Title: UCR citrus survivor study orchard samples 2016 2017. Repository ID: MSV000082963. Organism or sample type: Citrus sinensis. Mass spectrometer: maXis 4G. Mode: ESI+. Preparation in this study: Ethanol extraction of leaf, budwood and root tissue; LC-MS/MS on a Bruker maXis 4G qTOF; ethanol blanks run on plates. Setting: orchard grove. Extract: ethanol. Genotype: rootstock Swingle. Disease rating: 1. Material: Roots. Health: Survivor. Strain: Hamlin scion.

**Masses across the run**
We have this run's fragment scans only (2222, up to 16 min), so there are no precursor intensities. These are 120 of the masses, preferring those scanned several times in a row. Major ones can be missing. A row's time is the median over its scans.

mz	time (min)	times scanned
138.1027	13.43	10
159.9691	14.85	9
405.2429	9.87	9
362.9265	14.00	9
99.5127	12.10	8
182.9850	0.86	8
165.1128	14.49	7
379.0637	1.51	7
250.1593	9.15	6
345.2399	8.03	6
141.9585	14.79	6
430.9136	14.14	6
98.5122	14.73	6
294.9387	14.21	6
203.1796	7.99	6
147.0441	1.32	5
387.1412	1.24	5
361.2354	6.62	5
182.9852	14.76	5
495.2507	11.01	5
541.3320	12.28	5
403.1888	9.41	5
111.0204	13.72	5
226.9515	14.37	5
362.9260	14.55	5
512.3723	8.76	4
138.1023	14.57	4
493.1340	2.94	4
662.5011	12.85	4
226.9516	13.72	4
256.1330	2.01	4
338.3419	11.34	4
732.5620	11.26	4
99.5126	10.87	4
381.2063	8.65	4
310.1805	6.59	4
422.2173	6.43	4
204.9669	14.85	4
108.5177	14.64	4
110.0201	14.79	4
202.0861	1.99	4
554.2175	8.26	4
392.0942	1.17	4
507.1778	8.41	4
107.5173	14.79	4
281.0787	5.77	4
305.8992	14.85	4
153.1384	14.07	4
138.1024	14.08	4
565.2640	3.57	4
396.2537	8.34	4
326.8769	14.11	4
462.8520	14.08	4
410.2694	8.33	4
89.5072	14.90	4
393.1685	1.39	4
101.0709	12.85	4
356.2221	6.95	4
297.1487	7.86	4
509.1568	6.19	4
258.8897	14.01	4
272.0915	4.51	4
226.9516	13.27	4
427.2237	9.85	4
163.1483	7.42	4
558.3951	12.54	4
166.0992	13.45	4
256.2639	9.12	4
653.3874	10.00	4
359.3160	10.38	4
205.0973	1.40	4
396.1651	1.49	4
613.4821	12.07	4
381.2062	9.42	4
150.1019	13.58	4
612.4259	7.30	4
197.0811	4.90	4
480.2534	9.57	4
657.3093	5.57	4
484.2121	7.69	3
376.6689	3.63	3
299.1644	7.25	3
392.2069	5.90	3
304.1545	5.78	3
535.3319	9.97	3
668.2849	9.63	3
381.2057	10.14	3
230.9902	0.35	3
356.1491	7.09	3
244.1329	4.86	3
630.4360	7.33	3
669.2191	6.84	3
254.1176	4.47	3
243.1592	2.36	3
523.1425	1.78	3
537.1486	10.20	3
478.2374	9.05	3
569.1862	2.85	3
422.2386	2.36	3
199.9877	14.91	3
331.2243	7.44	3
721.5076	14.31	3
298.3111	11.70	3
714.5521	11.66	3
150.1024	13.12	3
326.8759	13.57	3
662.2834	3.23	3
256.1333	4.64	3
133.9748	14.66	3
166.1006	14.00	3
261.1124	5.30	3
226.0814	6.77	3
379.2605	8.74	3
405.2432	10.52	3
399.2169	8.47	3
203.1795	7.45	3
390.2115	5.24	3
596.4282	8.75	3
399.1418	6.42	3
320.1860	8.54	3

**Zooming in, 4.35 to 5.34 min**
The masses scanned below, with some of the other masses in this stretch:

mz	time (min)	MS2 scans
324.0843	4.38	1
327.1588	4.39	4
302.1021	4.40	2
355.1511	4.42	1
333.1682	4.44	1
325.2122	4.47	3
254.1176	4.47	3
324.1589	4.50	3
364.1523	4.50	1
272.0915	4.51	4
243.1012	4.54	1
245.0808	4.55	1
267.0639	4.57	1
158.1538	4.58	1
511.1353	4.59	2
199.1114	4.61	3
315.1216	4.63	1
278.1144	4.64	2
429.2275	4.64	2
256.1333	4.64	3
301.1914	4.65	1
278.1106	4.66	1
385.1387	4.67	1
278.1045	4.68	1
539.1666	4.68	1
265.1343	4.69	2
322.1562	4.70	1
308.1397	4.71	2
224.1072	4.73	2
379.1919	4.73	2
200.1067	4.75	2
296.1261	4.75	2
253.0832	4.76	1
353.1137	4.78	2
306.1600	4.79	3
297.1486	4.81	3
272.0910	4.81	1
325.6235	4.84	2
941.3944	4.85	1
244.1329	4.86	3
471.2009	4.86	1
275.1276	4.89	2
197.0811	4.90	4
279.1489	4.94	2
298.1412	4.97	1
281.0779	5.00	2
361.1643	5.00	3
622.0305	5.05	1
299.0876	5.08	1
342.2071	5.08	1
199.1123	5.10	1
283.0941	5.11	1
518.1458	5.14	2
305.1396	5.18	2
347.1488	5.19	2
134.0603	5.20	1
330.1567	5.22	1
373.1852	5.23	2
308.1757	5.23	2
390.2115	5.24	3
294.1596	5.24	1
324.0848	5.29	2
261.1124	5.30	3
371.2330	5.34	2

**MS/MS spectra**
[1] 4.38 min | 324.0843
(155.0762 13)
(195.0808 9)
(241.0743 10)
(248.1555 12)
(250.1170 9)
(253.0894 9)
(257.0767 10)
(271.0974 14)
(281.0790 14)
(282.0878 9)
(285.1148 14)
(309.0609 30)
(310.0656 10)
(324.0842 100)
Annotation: Best ion formula, uncertain: C16H15NNaO5+.

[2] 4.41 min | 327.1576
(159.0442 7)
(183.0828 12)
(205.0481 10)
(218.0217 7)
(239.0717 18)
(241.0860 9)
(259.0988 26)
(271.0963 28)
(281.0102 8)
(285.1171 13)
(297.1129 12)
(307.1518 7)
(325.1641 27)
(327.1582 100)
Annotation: Ion C20H23O4+, likely [M+H]+ of C20H22O4; structure open.

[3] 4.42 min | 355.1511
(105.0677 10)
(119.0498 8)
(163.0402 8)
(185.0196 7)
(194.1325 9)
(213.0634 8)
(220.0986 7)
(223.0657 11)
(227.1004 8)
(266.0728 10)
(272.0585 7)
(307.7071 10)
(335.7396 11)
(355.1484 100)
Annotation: Best ion formula, uncertain: C19H24NaO5+. Another ion of the same compound would help confirm this.

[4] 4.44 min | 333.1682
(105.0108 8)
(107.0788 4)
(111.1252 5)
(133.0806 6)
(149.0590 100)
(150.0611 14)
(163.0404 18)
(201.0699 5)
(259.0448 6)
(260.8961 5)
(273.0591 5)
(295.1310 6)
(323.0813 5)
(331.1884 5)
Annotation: Best ion formula, uncertain: C19H25O5+. A better scan would help confirm this.
Fragment ions: 149.0590: C9H9O2+; 163.0404: C9H7O3+; 201.0699: C16H9+
Structure candidates for C19H24O5 [M+H]+, most likely first: 23% Marmin, CC(=CCOc1ccc2ccc(=O)oc2c1)CCC(O)C(C)(C)O; 77% other

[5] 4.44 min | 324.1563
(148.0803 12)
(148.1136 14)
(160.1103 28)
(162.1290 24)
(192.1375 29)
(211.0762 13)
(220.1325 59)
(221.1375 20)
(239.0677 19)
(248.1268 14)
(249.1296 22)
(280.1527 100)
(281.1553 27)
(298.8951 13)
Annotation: Best ion formula, uncertain: C20H22NO3+. A better scan would help confirm this.

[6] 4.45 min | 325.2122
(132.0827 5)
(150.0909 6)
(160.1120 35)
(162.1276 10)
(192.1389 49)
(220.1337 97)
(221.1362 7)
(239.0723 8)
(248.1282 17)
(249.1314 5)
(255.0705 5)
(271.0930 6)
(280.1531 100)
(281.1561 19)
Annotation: Best ion formula, uncertain: C17H29N2O4+.
Fragment ions: 150.0909: C9H12NO+; 160.1120: C11H14N+; 162.1276: C11H16N+; 192.1389: C12H18NO+; 220.1337: C13H18NO2+; 248.1282: C14H18NO3+; 280.1531: C15H22NO4+
Structure candidates for C17H25NO4 [M+NH4]+, most likely first: 34% COCC(=O)N(c1c(C)cccc1C)C(C)C(=O)OC(C)C; 66% other

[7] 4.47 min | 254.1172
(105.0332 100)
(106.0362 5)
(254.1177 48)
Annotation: Best ion formula, uncertain: C16H16NO2+. A better scan would help confirm this.
Fragment ions: 105.0332: C7H5O+; 254.1177: precursor

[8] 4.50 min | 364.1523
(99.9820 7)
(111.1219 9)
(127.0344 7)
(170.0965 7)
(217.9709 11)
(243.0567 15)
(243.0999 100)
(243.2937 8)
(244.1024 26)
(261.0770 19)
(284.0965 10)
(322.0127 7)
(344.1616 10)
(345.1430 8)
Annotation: Best ion formula, uncertain: C20H23NNaO4+.
Fragment ions: 170.0965: C12H12N+

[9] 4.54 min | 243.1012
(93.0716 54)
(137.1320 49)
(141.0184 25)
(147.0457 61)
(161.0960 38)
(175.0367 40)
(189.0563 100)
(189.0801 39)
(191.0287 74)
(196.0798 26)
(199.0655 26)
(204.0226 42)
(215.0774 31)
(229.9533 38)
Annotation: Best ion formula, uncertain: C15H15O3+. Much of the strong signal is not assigned to this ion.

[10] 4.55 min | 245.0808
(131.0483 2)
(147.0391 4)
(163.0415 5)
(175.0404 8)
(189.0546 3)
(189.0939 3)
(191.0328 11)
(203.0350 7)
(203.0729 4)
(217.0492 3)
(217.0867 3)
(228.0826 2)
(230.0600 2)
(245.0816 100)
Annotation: Ion C14H13O4+, likely [M+H]+ of C14H12O4; structure open. Likely class: Coumarins and derivatives.
Fragment ions: 131.0483: C9H7O+; 175.0404: C10H7O3+; 189.0546: C11H9O3+; 191.0328: C10H7O4+; 203.0350: C11H7O4+; 217.0492: C12H9O4+; 217.0867: C13H13O3+; 245.0816: precursor

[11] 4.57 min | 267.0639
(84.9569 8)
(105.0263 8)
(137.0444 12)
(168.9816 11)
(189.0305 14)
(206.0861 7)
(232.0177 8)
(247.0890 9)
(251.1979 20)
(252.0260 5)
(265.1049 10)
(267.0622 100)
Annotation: Comes out with scan 10, and together they fit one molecule, C14H12O4, as [M+H]+ there and [M+Na]+ here. The ion is then C14H12NaO4+.

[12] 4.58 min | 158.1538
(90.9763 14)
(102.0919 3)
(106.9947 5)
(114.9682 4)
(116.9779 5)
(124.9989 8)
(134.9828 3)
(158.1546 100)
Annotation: Best ion formula, uncertain: C9H20NO+.

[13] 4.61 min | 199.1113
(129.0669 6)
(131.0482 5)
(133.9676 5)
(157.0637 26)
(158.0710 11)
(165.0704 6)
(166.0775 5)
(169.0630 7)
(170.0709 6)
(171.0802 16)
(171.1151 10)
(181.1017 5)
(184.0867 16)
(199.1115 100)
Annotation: The ion is C14H15O+.
Fragment ions: 131.0482: C9H7O+; 157.0637: C11H9O+; 165.0704: C13H9+; 171.0802: C12H11O+; 181.1017: C14H13+; 199.1115: precursor

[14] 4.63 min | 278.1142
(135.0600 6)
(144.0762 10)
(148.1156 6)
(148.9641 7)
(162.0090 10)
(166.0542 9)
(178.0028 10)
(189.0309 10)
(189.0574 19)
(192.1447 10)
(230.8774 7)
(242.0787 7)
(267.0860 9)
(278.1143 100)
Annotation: The ion is C16H17NNaO2+. Another ion of the same compound would help confirm this.

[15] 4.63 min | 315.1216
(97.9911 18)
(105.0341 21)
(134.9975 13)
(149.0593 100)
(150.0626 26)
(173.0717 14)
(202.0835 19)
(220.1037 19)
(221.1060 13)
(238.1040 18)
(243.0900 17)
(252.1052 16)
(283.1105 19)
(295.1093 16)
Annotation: Best ion formula, uncertain: C18H19O5+. A better scan would help confirm this. Much of the strong signal is not assigned to this ion.

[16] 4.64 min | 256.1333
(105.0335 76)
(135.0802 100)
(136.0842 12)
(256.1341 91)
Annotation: The ion is C16H18NO2+. Likely class: Benzene and substituted derivatives.
Fragment ions: 105.0335: C7H5O+; 135.0802: C9H11O+; 256.1341: precursor

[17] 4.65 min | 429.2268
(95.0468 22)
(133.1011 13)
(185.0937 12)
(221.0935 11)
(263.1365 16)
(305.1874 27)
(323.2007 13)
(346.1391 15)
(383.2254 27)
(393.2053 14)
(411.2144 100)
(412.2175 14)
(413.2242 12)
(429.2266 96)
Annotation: Best ion formula, uncertain: C25H33O6+.
Fragment ions: 133.1011: C10H13+; 305.1874: C22H25O+; 323.2007: C22H27O2+; 393.2053: C25H29O4+; 411.2144: C25H31O5+; 429.2266: precursor

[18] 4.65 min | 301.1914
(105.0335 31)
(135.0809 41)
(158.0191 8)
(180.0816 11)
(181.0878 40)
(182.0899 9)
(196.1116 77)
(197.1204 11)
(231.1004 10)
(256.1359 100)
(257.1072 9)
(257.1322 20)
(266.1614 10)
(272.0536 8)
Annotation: Ion C18H25N2O2+, likely [M+H]+ of C18H24N2O2; structure open.
Fragment ions: 105.0335: C7H5O+; 135.0809: C9H11O+; 196.1116: C14H14N+

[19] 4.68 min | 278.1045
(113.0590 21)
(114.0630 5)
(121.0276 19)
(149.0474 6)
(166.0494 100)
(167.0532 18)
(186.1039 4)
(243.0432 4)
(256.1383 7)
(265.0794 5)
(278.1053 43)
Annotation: Best ion formula, uncertain: C14H16NO5+. A better scan would help confirm this.
Fragment ions: 113.0590: C6H9O2+; 121.0276: C7H5O2+; 166.0494: C8H8NO3+; 278.1053: precursor

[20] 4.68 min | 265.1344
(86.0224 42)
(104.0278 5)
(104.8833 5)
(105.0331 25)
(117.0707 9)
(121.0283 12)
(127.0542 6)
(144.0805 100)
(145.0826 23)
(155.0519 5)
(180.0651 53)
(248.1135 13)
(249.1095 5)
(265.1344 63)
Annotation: Tentatively N-[2-(1H-indol-3-yl)ethyl]benzamide, O=C(NCCc1c[nH]c2ccccc12)c1ccccc1 (C17H16N2O, [M+H]+).

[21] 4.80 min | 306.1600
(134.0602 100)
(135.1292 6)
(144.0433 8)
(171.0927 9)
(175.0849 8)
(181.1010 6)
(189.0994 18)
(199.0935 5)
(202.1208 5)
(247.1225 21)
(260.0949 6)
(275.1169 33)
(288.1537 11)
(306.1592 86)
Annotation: Ion C19H20N3O+, likely [M+H]+ of C19H19N3O; structure open.
Fragment ions: 134.0602: C8H8NO+; 144.0433: C9H6NO+; 171.0927: C11H11N2+; 181.1010: C14H13+; 247.1225: C17H15N2+; 275.1169: C18H15N2O+; 306.1592: precursor

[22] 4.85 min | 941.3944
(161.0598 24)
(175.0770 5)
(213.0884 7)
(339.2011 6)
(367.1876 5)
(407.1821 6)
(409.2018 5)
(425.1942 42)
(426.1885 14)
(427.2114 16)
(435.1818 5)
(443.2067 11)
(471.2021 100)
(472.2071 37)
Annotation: The ion is C52H61O16+.
Fragment ions: 161.0598: C10H9O2+; 339.2011: C15H31O8+; 367.1876: C23H27O4+; 409.2018: C25H29O5+; 425.1942: C25H29O6+; 427.2114: C25H31O6+; 435.1818: C26H27O6+; 443.2067: C25H31O7+; 471.2021: C26H31O8+

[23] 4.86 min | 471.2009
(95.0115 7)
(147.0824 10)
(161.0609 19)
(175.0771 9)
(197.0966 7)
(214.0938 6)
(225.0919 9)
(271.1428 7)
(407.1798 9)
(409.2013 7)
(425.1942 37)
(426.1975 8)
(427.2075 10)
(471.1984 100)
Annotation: Likely Limonin, CC1(C)OC2CC(=O)OCC23C1CC(=O)C1(C)C3CCC2(C)C(c3ccoc3)OC(=O)C3OC321 or a close isomer (C26H30O8, [M+H]+).

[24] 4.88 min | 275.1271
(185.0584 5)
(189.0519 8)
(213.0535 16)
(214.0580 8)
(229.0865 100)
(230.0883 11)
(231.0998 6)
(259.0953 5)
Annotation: Ion C16H19O4+, likely [M+H]+ of C16H18O4; structure open. Likely class: Coumarins and derivatives.
Fragment ions: 185.0584: C12H9O2+; 213.0535: C13H9O3+; 229.0865: C14H13O3+; 231.0998: C14H15O3+; 259.0953: C15H15O4+
Structure candidates for C16H18O4 [M+H]+, most likely first: 6% CCOC(C)(C)C=Cc1cc2ccc(=O)oc2cc1O (in silico); 5% CCOC(C)(C)C1Cc2cc3ccc(=O)oc3cc2O1 (in silico); 3% CCOC1Cc2cc3ccc(=O)oc3cc2OC1(C)C (in silico); 86% other

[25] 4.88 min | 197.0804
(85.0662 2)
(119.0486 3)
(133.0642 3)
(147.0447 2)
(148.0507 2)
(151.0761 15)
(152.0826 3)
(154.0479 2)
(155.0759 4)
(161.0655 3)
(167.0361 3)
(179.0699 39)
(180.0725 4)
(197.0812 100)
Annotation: [M+H]+ of C10H12O4. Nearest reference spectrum Xanthoxylin, COc1cc(O)c(C(C)=O)c(OC)c1; the fit is partial, so an isomer is as likely. The spectrum does not separate it from Divaric acid (CCCc1cc(O)cc(O)c1C(=O)O). Compound class: Organic oxygen compounds / Organooxygen compounds.
Fragment ions: 119.0486: C8H7O+; 133.0642: C9H9O+; 147.0447: C9H7O2+; 151.0761: C9H11O2+; 179.0699: C10H11O3+; 197.0812: precursor

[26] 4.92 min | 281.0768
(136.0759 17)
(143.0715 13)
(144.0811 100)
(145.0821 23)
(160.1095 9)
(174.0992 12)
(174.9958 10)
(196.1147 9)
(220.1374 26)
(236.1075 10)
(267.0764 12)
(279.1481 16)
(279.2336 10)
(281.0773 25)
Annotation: Best ion formula, uncertain: C15H14NaO4+. Another ion of the same compound would help confirm this. Much of the strong signal is not assigned to this ion.

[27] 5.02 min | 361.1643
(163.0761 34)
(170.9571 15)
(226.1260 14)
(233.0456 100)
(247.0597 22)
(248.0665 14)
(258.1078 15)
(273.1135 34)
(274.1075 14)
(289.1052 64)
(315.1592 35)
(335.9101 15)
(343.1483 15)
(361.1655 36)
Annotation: The ion is C20H25O6+.
Fragment ions: 163.0761: C10H11O2+; 233.0456: C12H9O5+; 247.0597: C13H11O5+; 273.1135: C16H17O4+; 289.1052: C16H17O5+; 315.1592: C19H23O4+; 361.1655: precursor

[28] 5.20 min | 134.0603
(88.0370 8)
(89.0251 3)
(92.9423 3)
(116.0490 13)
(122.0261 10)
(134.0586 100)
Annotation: The ion is C8H8NO+. May be an in-source fragment.

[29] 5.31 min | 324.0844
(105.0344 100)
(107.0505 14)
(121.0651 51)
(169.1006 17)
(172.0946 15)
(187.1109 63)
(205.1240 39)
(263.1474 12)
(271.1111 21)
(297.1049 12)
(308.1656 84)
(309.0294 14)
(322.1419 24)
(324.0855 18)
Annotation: Ion C16H15NNaO5+, likely [M+Na]+ of C16H15NO5; structure open. Likely class: Quinolines and derivatives. Another ion of the same compound would help confirm this.
Fragment ions: 105.0344: C7H5O+; 107.0505: C7H7O+; 121.0651: C8H9O+; 169.1006: C13H13+; 187.1109: C13H15O+; 324.0855: precursor

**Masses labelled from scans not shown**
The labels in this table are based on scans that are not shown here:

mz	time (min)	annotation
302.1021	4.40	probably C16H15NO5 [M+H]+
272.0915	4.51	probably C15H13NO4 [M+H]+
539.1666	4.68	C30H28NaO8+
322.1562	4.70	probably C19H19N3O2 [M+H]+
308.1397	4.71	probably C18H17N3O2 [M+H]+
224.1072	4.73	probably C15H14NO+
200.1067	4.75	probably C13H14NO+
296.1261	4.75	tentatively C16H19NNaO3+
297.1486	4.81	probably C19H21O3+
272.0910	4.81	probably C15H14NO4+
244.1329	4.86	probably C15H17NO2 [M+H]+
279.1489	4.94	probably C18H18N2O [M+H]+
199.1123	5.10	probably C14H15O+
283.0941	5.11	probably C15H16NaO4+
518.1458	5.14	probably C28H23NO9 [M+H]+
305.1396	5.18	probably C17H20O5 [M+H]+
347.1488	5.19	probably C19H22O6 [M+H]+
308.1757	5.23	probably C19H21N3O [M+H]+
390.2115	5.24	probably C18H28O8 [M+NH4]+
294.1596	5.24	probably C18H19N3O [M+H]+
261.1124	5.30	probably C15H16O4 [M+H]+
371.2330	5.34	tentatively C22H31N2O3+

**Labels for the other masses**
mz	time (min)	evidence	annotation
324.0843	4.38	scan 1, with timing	probably [M+Na]+ of the molecule that gives 302.1021 (C16H15NO5)
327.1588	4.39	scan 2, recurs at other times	probably C20H22O4 [M+H]+ (perhaps background, or a peak's tail)
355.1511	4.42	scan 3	tentatively C19H24NaO5+
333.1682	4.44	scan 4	tentatively C19H25O5+
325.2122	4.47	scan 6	tentatively C17H29N2O4+
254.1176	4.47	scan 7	tentatively C16H16NO2+
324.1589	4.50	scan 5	tentatively C20H22NO3+
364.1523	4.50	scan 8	tentatively C20H23NNaO4+
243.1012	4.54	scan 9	tentatively C15H15O3+ (the spectrum may be mixed)
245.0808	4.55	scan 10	probably C14H12O4 [M+H]+
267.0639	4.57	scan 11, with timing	probably [M+Na]+ of the molecule that gives 245.0808 (C14H12O4)
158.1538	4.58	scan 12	tentatively C9H20NO+
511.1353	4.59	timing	probably [2M+Na]+ of the molecule that gives 245.0808 (C14H12O4)
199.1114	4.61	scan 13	C14H15O+
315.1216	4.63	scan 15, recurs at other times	tentatively C18H19O5+ (the spectrum may be mixed) (perhaps background, or a peak's tail)
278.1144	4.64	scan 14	probably C16H17NNaO2+
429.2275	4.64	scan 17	tentatively C25H33O6+
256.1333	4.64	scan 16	C16H18NO2+
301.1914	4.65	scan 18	probably C18H24N2O2 [M+H]+
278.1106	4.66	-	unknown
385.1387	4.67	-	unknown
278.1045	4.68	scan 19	tentatively C14H16NO5+
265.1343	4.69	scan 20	tentatively N-[2-(1H-indol-3-yl)ethyl]benzamide, C17H16N2O [M+H]+
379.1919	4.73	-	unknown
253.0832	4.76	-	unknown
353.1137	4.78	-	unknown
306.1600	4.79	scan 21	probably C19H19N3O [M+H]+
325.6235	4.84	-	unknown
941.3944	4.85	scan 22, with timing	probably [2M+H]+ of the molecule that gives 471.2009 (likely Limonin or an isomer)
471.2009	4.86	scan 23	likely Limonin or an isomer, C26H30O8 [M+H]+
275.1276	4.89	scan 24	probably C16H18O4 [M+H]+
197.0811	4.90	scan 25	tentatively Xanthoxylin or an isomer, C10H12O4 [M+H]+
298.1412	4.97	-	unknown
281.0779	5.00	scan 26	tentatively C15H14NaO4+ (the spectrum may be mixed)
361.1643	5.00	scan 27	C20H25O6+
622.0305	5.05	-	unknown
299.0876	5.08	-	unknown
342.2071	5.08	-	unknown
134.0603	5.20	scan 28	probably C8H8NO+
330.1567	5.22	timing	probably [M+Na]+ of the molecule that gives 308.1757 (C19H21N3O)
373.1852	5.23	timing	probably [M+H]+ of the molecule that gives 390.2115 (C18H28O8)
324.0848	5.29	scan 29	probably C16H15NO5 [M+Na]+

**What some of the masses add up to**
- At 4.40 min, 2 masses probably come from one molecule, C16H15NO5: 302.1021 [M+H]+ and 324.0843 [M+Na]+.
- At 4.55 min, 3 masses probably come from one molecule, C14H12O4: 245.0808 [M+H]+, 267.0639 [M+Na]+ and 511.1353 [2M+Na]+.
- At 4.86 min, 2 masses probably come from one molecule, likely Limonin or an isomer (C26H30O8): 471.2009 [M+H]+ and 941.3944 [2M+H]+.
- At 5.23 min, 2 masses probably come from one molecule, C19H21N3O: 308.1757 [M+H]+ and 330.1567 [M+Na]+.
- At 5.24 min, 2 masses probably come from one molecule, C18H28O8: 390.2115 [M+NH4]+ and 373.1852 [M+H]+.